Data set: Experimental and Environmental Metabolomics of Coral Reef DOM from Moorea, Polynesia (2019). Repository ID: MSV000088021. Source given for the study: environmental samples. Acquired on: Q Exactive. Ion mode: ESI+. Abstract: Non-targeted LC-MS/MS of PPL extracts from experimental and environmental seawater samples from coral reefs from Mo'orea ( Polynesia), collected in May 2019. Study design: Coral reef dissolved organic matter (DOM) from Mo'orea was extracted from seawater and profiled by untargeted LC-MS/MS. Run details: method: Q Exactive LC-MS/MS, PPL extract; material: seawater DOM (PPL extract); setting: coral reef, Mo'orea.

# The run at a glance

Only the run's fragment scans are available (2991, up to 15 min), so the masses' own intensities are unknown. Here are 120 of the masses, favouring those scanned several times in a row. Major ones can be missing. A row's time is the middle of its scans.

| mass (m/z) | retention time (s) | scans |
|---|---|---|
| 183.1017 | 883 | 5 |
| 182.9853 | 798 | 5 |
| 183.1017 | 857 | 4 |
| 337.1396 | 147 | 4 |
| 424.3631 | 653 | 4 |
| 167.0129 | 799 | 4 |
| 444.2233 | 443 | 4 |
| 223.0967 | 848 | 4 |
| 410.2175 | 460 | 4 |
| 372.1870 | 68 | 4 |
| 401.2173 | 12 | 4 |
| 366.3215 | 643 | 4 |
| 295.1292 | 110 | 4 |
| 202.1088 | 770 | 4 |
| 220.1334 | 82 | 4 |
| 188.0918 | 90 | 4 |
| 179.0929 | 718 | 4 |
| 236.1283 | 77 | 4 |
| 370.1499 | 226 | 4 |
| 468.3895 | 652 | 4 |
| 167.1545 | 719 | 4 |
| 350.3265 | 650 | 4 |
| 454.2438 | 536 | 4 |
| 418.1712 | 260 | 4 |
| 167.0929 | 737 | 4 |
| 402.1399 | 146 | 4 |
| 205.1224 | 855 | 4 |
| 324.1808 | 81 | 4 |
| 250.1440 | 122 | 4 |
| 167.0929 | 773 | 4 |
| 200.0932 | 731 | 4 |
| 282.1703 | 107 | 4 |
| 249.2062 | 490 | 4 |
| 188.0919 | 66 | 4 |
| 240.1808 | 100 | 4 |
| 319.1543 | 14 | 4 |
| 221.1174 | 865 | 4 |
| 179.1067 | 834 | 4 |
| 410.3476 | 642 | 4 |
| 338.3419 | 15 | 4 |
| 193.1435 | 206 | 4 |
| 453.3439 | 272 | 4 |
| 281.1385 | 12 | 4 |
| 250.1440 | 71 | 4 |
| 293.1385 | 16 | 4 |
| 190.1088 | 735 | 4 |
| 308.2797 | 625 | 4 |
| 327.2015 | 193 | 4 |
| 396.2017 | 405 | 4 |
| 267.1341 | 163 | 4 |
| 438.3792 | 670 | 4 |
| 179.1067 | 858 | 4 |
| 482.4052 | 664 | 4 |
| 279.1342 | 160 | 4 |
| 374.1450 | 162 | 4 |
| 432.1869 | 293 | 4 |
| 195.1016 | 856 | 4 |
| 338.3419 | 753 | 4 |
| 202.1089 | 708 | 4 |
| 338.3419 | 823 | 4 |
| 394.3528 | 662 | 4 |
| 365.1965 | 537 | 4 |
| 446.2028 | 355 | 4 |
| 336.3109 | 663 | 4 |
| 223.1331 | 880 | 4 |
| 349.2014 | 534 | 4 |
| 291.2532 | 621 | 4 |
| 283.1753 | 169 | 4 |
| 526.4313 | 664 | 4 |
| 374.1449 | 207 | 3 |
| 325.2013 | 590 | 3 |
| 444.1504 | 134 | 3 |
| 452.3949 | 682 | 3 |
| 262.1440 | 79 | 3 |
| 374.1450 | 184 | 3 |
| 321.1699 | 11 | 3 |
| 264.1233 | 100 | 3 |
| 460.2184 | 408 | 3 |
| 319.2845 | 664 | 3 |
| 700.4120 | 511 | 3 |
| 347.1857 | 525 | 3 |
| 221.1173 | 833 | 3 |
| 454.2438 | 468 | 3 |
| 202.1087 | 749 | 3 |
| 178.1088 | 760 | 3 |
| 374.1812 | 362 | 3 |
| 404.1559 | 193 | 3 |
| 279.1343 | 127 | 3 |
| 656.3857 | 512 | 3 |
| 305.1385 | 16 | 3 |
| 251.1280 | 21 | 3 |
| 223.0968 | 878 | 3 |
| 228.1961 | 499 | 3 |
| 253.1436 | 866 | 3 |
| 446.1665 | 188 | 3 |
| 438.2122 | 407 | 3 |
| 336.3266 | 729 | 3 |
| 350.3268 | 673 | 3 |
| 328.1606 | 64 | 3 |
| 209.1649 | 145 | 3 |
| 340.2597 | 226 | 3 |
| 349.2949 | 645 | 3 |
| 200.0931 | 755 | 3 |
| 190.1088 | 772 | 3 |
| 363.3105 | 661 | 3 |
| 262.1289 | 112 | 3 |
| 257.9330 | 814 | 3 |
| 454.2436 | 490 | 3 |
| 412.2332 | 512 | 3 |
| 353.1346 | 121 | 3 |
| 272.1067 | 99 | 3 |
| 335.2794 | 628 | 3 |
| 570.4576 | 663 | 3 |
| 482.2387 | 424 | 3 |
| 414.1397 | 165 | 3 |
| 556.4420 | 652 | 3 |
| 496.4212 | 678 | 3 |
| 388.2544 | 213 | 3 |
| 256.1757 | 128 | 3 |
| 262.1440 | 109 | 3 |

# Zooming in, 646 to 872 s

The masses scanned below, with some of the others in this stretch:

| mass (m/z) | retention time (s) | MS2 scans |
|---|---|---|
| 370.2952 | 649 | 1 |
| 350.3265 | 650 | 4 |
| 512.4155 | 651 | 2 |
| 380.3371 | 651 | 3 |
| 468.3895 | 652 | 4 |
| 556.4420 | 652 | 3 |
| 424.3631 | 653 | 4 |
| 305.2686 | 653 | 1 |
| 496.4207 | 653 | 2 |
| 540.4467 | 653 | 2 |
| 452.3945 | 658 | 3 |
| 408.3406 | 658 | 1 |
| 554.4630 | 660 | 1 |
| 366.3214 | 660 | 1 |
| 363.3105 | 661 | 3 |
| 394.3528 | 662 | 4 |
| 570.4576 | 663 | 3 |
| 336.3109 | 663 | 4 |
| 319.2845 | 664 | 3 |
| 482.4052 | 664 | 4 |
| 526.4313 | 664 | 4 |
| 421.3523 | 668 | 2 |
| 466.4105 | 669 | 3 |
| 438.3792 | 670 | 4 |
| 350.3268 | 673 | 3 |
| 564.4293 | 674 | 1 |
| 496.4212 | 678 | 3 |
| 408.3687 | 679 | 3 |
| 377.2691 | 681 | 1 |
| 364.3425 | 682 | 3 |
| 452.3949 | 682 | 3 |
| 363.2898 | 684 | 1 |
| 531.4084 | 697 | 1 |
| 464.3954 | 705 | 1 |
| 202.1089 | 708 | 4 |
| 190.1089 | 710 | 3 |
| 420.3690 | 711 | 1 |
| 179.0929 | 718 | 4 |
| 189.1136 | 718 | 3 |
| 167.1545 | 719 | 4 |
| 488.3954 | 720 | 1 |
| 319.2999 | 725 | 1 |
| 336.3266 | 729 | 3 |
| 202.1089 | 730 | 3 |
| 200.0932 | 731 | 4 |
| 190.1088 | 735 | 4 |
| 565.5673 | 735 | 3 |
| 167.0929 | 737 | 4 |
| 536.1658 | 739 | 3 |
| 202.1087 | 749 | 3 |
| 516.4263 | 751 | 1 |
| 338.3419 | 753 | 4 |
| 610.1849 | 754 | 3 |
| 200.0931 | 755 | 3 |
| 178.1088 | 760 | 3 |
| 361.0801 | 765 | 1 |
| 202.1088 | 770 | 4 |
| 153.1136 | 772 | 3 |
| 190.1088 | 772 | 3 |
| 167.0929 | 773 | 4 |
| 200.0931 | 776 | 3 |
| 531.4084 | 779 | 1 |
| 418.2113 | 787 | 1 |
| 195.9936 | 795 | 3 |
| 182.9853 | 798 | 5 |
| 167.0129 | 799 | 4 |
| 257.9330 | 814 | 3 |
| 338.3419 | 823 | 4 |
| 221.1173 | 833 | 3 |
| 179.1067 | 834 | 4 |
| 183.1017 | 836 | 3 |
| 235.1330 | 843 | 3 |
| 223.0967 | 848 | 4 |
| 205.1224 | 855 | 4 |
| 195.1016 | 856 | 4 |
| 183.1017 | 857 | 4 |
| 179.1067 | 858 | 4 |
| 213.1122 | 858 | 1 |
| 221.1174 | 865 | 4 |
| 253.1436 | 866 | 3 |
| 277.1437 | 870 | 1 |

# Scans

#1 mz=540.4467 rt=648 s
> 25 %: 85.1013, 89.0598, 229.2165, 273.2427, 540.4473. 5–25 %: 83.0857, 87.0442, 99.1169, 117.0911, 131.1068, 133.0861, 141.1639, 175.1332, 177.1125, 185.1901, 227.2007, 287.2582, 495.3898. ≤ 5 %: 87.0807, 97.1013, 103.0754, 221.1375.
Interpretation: Assigned ions: 229.2165 C14H29O2+, 85.1013 C6H13+. Likely formula C28H58O8 ([M+NH4]+, ion C28H62NO8+). Estimated probability 0.97. Likely class: Organooxygen compounds.

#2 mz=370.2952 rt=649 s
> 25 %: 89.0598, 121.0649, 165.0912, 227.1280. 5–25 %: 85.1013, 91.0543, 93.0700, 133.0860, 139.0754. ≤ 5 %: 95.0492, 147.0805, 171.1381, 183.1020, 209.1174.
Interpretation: Fragments: 227.1280 C12H19O4+, 165.0912 C10H13O2+, 139.0754 C8H11O2+, 121.0649 C8H9O+, 91.0543 C7H7+, 85.1013 C6H13+. Likely formula C21H36O4 ([M+NH4]+, ion C21H40NO4+). Estimated probability 0.99. Likely class: Phenol ethers.
Ranked candidates for C21H36O4 [M+NH4]+:
- CCCCCCC(C)(C)c1ccc(OCCOCCOCCO)cc1, p=0.29
- none of these, p=0.71

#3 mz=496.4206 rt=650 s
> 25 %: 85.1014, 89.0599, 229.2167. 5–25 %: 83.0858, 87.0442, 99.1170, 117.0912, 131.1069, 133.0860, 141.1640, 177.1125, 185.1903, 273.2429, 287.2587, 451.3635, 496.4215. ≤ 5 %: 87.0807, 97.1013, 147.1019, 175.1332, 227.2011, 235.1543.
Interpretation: Fragment formulas: 451.3635 C24H51O7+, 229.2167 C14H29O2+, 185.1903 C12H25O+, 141.1640 C10H21+, 131.1069 C7H15O2+, 85.1014 C6H13+. Likely formula C26H54O7 ([M+NH4]+, ion C26H58NO7+). Estimated probability 0.97. Likely class: Organooxygen compounds.

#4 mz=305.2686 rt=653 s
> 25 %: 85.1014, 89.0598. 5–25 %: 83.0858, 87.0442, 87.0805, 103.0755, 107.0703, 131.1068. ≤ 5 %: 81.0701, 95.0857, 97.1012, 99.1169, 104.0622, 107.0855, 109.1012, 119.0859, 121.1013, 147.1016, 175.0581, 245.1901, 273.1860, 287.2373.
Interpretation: Assigned product ions: 103.0755 C5H11O2+, 85.1014 C6H13+, 83.0858 C6H11+. Likely formula C17H36O4 ([M+H]+, ion C17H37O4+). Estimated probability 0.97. Likely class: Organooxygen compounds.

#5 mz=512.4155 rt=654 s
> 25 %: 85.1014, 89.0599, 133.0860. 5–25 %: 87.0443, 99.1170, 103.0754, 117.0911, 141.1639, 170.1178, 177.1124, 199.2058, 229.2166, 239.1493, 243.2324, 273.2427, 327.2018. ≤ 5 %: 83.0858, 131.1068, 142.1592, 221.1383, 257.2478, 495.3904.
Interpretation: Fragment formulas: 89.0599 C4H9O2+, 85.1014 C6H13+. Composition C26H58NO8+; not identified further. Estimated probability 0.99. Likely class: Organooxygen compounds.

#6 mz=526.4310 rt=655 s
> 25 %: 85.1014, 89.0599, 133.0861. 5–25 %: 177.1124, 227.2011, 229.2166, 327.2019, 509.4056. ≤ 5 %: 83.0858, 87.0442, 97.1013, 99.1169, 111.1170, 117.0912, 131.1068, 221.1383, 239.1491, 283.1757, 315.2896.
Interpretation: Fragments: 509.4056 C27H57O8+, 327.2019 C14H31O8+, 85.1014 C6H13+. Likely formula C27H56O8 ([M+NH4]+, ion C27H60NO8+). Estimated probability 0.95. Likely class: Organooxygen compounds.
Ranked candidates for C27H56O8 [M+NH4]+:
- CCCCCCCCCCCCCOCCOCCOCCOCCOCCOCCOCCO, p=0.19
- CCCCCCCCCCCC(C)OCCOCCOCCOCCOCCOCCOCCO (in silico), p=0.10
- none of these, p=0.71

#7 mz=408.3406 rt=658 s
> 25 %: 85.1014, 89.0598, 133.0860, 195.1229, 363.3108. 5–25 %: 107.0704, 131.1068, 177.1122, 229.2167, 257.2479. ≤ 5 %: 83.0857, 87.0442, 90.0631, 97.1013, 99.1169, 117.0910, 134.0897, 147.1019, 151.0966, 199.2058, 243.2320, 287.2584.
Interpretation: Tentatively Laureth-5, CCCCCCCCCCCCOCCOCCOCCOCCOCCO or a related isomer (C22H46O6, [M+H]+). What was isolated is the M+1 isotope of that ion. Estimated probability 0.55.

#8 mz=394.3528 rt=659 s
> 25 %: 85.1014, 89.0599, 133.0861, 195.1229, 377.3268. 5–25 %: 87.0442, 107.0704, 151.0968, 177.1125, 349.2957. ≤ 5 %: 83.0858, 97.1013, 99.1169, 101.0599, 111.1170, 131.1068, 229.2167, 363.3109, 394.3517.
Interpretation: Fragments: 377.3268 C21H45O5+, 195.1229 C8H19O5+, 85.1014 C6H13+. Likely formula C21H44O5 ([M+NH4]+, ion C21H48NO5+). Estimated probability 0.98. Likely class: Organooxygen compounds.
Ranked candidates for C21H44O5 [M+NH4]+:
- 2-[2-[2-(2-tridecoxyethoxy)ethoxy]ethoxy]ethanol, CCCCCCCCCCCCCOCCOCCOCCOCCO, p=0.39
- 2-[2-[2-[2-(11-methyldodecoxy)ethoxy]ethoxy]ethoxy]ethanol, CC(C)CCCCCCCCCCOCCOCCOCCOCCO, p=0.11
- CCCCCCCCCC(C)CCOCCOCCOCCOCCO (in silico), p=0.03
- none of these, p=0.47

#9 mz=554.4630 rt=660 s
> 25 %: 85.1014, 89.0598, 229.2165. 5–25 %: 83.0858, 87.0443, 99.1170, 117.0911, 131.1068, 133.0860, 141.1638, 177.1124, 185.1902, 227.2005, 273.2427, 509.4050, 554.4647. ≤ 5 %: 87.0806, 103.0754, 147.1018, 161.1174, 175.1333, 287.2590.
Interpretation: Fragments: 229.2165 C14H29O2+, 131.1068 C7H15O2+, 85.1014 C6H13+. Likely formula C29H60O8 ([M+NH4]+, ion C29H64NO8+). Estimated probability 0.98. Likely class: Organooxygen compounds.

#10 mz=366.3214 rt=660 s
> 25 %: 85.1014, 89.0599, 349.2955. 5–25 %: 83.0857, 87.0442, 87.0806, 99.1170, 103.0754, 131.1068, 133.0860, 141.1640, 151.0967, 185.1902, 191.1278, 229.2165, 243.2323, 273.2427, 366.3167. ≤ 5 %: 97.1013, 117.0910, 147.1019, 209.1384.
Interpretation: Fragments: 349.2955 C19H41O5+, 85.1014 C6H13+. Likely formula C19H40O5 ([M+NH4]+, ion C19H44NO5+). Estimated probability 0.99. Likely class: Organooxygen compounds.

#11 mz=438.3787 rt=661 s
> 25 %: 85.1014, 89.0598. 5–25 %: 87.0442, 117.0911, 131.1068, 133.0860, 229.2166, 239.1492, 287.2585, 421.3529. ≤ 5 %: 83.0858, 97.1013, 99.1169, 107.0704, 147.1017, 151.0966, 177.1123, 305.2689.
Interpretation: Fragment formulas: 421.3529 C23H49O6+, 239.1492 C10H23O6+, 85.1014 C6H13+. Likely formula C23H48O6 ([M+NH4]+, ion C23H52NO6+). Estimated probability 0.96. Likely class: Organooxygen compounds.

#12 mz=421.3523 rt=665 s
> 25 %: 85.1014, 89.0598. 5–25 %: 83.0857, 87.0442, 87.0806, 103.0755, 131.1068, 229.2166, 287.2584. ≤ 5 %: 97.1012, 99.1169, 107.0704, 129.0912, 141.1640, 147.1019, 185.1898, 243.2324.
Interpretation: Appears at about the same time as scan 11, and the two masses fit one molecule, C23H48O6, as [M+NH4]+ there and [M+H]+ here. That would make the ion C23H49O6+.

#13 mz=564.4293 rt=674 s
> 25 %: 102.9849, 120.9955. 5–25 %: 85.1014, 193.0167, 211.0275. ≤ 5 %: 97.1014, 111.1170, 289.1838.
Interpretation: Composition C30H62NO6S+; not identified further. Estimated probability 0.92.

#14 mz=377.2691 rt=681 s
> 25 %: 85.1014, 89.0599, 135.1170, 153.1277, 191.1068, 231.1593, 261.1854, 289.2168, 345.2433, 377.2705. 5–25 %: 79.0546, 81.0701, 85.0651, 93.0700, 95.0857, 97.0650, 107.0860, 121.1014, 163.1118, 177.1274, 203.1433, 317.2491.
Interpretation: Assigned ions: 345.2433 C22H33O3+, 191.1068 C12H15O2+. Likely formula C23H36O4 ([M+H]+, ion C23H37O4+). Estimated probability 0.92.

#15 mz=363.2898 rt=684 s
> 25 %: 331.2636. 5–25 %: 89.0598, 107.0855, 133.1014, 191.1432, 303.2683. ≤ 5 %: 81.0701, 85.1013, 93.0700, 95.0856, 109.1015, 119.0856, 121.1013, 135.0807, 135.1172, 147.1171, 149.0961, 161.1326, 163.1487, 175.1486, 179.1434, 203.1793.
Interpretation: Assigned ions: 331.2636 C22H35O2+, 303.2683 C21H35O+, 191.1432 C13H19O+. Composition C23H39O3+; not identified further. Estimated probability 1.00.

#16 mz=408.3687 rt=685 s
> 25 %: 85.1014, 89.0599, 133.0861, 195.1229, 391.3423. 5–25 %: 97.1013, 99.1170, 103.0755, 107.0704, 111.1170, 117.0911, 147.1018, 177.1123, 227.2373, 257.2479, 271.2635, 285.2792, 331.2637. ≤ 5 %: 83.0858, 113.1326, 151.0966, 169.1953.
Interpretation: Fragment formulas: 391.3423 C22H47O5+, 195.1229 C8H19O5+, 117.0911 C6H13O2+, 85.1014 C6H13+. Likely formula C22H46O5 ([M+NH4]+, ion C22H50NO5+). Estimated probability 0.95. Likely class: Organooxygen compounds.
Ranked candidates for C22H46O5 [M+NH4]+:
- CCCCCCCCCCCCOCCOCCOCC(C)OCC(C)O (in silico), p=0.05
- 2-[2-[2-(2-tetradecoxyethoxy)ethoxy]ethoxy]ethanol, CCCCCCCCCCCCCCOCCOCCOCCOCCO, p=0.05
- none of these, p=0.90

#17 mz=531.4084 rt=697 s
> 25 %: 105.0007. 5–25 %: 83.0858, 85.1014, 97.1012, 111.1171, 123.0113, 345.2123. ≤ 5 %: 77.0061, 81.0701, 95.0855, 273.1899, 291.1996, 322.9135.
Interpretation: Assigned ions: 123.0113 C3H7O3S+, 105.0007 C3H5O2S+, 97.1012 C7H13+, 85.1014 C6H13+. Likely formula C30H58O5S ([M+H]+, ion C30H59O5S+). Estimated probability 0.97.

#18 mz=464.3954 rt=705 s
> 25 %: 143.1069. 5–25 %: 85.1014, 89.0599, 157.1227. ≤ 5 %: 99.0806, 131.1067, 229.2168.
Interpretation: Assigned ions: 157.1227 C9H17O2+, 143.1069 C8H15O2+, 85.1014 C6H13+. Likely formula C25H50O6 ([M+NH4]+, ion C25H54NO6+). Estimated probability 0.97. Likely class: Fatty Acyls.

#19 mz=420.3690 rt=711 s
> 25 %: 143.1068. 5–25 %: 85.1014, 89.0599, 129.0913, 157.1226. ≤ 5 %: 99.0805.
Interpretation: Tentative composition C23H50NO5+. Another ion of the same compound would help confirm this. Estimated probability 0.73.

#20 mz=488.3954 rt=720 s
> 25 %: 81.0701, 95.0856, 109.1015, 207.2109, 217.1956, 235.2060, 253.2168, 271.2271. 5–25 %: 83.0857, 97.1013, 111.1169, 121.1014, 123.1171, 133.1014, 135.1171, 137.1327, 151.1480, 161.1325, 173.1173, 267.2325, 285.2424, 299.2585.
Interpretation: Fragment formulas: 235.2060 C16H27O+, 217.1956 C16H25+, 95.0856 C7H11+. Likely formula C27H50O6 ([M+NH4]+, ion C27H54NO6+). Estimated probability 0.95.

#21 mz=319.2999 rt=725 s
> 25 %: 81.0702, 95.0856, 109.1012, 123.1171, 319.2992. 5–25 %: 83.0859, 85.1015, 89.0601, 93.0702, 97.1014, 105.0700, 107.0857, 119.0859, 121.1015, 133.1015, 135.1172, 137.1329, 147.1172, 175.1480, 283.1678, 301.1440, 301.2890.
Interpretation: Peaks explained: 301.2890 C22H37+, 123.1171 C9H15+, 121.1015 C9H13+, 109.1012 C8H13+, 95.0856 C7H11+, 81.0702 C6H9+. Composition C22H39O+; not identified further. Estimated probability 1.00.

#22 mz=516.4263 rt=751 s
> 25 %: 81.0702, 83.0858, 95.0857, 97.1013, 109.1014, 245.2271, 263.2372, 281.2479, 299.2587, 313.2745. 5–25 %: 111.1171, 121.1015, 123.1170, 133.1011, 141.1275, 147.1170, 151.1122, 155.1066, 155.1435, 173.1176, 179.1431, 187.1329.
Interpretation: Peaks explained: 299.2587 C18H35O3+, 281.2479 C18H33O2+, 263.2372 C18H31O+, 245.2271 C18H29+, 109.1014 C8H13+, 97.1013 C7H13+. Likely formula C29H54O6 ([M+NH4]+, ion C29H58NO6+). Estimated probability 0.97.

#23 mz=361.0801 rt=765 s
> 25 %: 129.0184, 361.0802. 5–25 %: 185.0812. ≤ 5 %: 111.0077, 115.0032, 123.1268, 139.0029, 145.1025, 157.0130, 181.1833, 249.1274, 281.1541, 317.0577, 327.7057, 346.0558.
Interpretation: Small ions: 157.0130 C6H5O5+, 129.0184 C5H5O4+. Ranked ion formulas (unconfirmed): C14H18ClN2O7+ 0.24; C13H18N2O8P+ 0.24. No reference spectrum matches.

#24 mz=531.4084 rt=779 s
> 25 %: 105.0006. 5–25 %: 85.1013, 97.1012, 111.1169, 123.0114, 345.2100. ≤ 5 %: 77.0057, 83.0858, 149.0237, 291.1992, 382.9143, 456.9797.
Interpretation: Assigned product ions: 345.2100 C18H33O4S+, 123.0114 C3H7O3S+, 111.1169 C8H15+, 105.0006 C3H5O2S+, 97.1012 C7H13+, 85.1013 C6H13+. Likely formula C30H58O5S ([M+H]+, ion C30H59O5S+). Estimated probability 0.97. Likely class: Carboxylic acids and derivatives.

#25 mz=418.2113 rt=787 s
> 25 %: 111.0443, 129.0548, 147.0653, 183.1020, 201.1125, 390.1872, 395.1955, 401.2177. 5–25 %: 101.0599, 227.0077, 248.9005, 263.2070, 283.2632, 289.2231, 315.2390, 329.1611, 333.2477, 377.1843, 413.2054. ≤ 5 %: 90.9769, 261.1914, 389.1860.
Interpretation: Small ions: 147.0653 C6H11O4+, 129.0548 C6H9O3+, 111.0443 C6H7O2+, 101.0599 C5H9O2+. Formula: undetermined. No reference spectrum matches.

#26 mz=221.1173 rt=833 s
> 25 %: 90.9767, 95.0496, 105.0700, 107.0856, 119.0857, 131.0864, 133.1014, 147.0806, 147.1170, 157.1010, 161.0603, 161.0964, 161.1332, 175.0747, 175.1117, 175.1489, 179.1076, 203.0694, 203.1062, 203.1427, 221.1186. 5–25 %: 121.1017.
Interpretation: Losses from the precursor: H2O to 203.1062, CH2O2 to 175.1117, C2H4O2 to 161.0964, C2H2O3 to 147.1170. Peaks explained: 203.1062 C13H15O2+, 175.1117 C12H15O+, 161.0964 C11H13O+, 119.0857 C9H11+. Likely formula C13H16O3 ([M+H]+, ion C13H17O3+). Estimated probability 0.75.

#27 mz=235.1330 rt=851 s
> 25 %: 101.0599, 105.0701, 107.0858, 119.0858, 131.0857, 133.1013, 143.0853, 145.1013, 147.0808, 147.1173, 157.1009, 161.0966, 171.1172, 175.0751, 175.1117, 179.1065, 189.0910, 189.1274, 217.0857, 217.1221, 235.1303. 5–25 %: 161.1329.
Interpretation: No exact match. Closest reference: Damsin, C=C1C(=O)OC2C1CCC(C)C1CCC(=O)C12C ([M+H]+ 249.1485), shifted by -14.0157 (-CH2). 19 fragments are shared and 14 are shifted. That gives C14H18O3 ([M+H]+). Treat the relationship as a lead only.

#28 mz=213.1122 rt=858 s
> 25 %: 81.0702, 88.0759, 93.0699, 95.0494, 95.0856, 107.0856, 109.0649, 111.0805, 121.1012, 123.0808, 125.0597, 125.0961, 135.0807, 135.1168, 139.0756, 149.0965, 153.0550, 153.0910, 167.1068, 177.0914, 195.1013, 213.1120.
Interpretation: Fragment formulas: 195.1013 C11H15O3+, 107.0856 C8H11+. Composition C11H17O4+; not identified further. Estimated probability 1.00.

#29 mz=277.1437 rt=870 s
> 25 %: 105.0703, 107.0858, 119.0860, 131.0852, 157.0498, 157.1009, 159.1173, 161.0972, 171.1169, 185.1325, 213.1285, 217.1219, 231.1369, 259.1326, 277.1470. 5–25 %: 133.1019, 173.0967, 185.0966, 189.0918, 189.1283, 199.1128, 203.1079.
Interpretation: Losses from the precursor: H2O to 259.1326, C2H4O2 to 217.1219, CH2O2 + H2O to 213.1285, C6H10O4 to 131.0852. Small ions: 171.1169 C13H15+, 157.1009 C12H13+, 157.0498 C7H9O4+, 131.0852 C10H11+, 107.0858 C8H11+. Formula: undetermined. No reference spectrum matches.

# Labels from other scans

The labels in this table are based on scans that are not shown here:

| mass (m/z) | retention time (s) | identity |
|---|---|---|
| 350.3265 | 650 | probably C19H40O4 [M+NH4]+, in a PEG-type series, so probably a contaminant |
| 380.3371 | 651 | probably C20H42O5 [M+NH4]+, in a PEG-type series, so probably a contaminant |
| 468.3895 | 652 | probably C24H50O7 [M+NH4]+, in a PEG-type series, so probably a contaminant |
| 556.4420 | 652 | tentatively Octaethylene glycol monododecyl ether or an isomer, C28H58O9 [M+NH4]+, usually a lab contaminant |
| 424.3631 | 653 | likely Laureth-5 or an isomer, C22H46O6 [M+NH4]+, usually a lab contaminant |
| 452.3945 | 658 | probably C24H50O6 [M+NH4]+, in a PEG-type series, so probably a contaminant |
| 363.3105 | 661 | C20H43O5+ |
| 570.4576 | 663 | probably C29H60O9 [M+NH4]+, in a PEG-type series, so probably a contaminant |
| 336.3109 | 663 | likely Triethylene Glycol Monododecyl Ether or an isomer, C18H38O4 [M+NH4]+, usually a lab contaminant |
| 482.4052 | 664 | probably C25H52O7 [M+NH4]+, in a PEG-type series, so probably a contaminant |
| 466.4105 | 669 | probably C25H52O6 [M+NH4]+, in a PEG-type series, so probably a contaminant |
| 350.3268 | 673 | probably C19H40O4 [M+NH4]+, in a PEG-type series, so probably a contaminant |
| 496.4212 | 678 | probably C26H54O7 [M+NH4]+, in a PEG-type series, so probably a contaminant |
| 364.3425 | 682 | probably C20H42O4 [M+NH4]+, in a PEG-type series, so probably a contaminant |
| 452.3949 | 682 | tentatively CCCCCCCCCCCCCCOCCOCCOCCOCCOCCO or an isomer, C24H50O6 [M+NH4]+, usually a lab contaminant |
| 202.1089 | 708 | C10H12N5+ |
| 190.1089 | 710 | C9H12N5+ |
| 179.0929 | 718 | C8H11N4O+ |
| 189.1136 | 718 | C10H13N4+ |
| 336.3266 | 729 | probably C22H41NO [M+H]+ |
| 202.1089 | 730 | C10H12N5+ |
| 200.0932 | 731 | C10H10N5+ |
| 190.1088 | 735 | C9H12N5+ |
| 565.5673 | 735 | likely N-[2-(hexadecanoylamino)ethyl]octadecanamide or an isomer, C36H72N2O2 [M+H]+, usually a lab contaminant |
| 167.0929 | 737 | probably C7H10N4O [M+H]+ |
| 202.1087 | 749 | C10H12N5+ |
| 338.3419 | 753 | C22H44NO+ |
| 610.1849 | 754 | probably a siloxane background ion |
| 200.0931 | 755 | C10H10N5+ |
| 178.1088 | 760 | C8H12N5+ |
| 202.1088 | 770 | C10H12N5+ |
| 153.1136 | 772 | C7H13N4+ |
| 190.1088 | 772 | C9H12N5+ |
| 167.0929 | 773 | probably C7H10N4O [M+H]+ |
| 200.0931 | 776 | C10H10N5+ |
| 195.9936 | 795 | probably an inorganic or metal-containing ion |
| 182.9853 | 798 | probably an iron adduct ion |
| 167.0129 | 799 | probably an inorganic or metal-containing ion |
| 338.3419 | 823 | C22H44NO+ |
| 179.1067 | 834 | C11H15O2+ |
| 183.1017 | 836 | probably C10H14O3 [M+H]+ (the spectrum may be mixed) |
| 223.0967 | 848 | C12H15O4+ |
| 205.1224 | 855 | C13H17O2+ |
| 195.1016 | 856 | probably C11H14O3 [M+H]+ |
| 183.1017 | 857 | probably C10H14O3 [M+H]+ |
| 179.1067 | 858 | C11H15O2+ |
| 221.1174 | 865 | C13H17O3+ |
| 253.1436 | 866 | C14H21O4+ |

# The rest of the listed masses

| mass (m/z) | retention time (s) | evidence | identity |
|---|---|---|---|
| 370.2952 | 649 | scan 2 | probably C21H36O4 [M+NH4]+, in a PEG-type series, so probably a contaminant |
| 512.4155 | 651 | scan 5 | C26H58NO8+, in a PEG-type series, so probably a contaminant |
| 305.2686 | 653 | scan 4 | probably C17H36O4 [M+H]+ |
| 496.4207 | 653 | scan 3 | probably C26H54O7 [M+NH4]+, in a PEG-type series, so probably a contaminant |
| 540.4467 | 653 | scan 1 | probably C28H58O8 [M+NH4]+, in a PEG-type series, so probably a contaminant |
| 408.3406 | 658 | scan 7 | perhaps an isotope peak of C22H47O6+ |
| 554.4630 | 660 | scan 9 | probably C29H60O8 [M+NH4]+, in a PEG-type series, so probably a contaminant |
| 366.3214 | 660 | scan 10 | probably C19H40O5 [M+NH4]+, in a PEG-type series, so probably a contaminant |
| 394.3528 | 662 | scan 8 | probably C21H44O5 [M+NH4]+, in a PEG-type series, so probably a contaminant |
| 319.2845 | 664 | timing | probably [M+H]+ of the molecule that gives 336.3109 (likely Triethylene Glycol Monododecyl Ether or an isomer), usually a lab contaminant |
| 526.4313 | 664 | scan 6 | probably C27H56O8 [M+NH4]+, in a PEG-type series, so probably a contaminant |
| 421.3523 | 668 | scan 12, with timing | probably [M+H]+ of the molecule that gives 438.3792 (C23H48O6), in a PEG-type series, so probably a contaminant |
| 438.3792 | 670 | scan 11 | probably C23H48O6 [M+NH4]+, in a PEG-type series, so probably a contaminant |
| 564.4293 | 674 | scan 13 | C30H62NO6S+ |
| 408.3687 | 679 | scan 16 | probably C22H46O5 [M+NH4]+, in a PEG-type series, so probably a contaminant |
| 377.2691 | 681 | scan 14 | probably C23H36O4 [M+H]+ |
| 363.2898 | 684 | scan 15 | C23H39O3+ |
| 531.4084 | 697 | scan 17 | probably C30H58O5S [M+H]+ |
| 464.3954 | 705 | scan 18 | probably C25H50O6 [M+NH4]+ |
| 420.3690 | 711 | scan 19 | tentatively C23H50NO5+ |
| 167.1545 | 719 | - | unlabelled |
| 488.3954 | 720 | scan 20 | probably C27H50O6 [M+NH4]+ |
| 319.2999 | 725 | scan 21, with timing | probably [M+H-NH3]+ of the molecule that gives 336.3266 (C22H41NO) |
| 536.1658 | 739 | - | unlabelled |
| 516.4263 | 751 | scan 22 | probably C29H54O6 [M+NH4]+ |
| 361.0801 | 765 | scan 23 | unlabelled |
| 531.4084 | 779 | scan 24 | probably C30H58O5S [M+H]+ |
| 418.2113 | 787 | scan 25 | unlabelled |
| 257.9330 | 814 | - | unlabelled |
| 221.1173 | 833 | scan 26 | probably C13H16O3 [M+H]+ |
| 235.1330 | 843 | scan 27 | probably C14H18O3 [M+H]+ |
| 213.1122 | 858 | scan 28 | C11H17O4+ |
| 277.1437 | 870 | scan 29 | unlabelled |

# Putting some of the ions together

- At 663 s, 2 masses probably come from one molecule, likely Triethylene Glycol Monododecyl Ether or an isomer (C18H38O4), usually a lab contaminant: 336.3109 [M+NH4]+ and 319.2845 [M+H]+.
- At 670 s, 2 masses probably come from one molecule, C23H48O6, in a PEG-type series, so probably a contaminant: 438.3792 [M+NH4]+ and 421.3523 [M+H]+.
- At 729 s, 2 masses probably come from one molecule, C22H41NO: 336.3266 [M+H]+ and 319.2999 [M+H-NH3]+.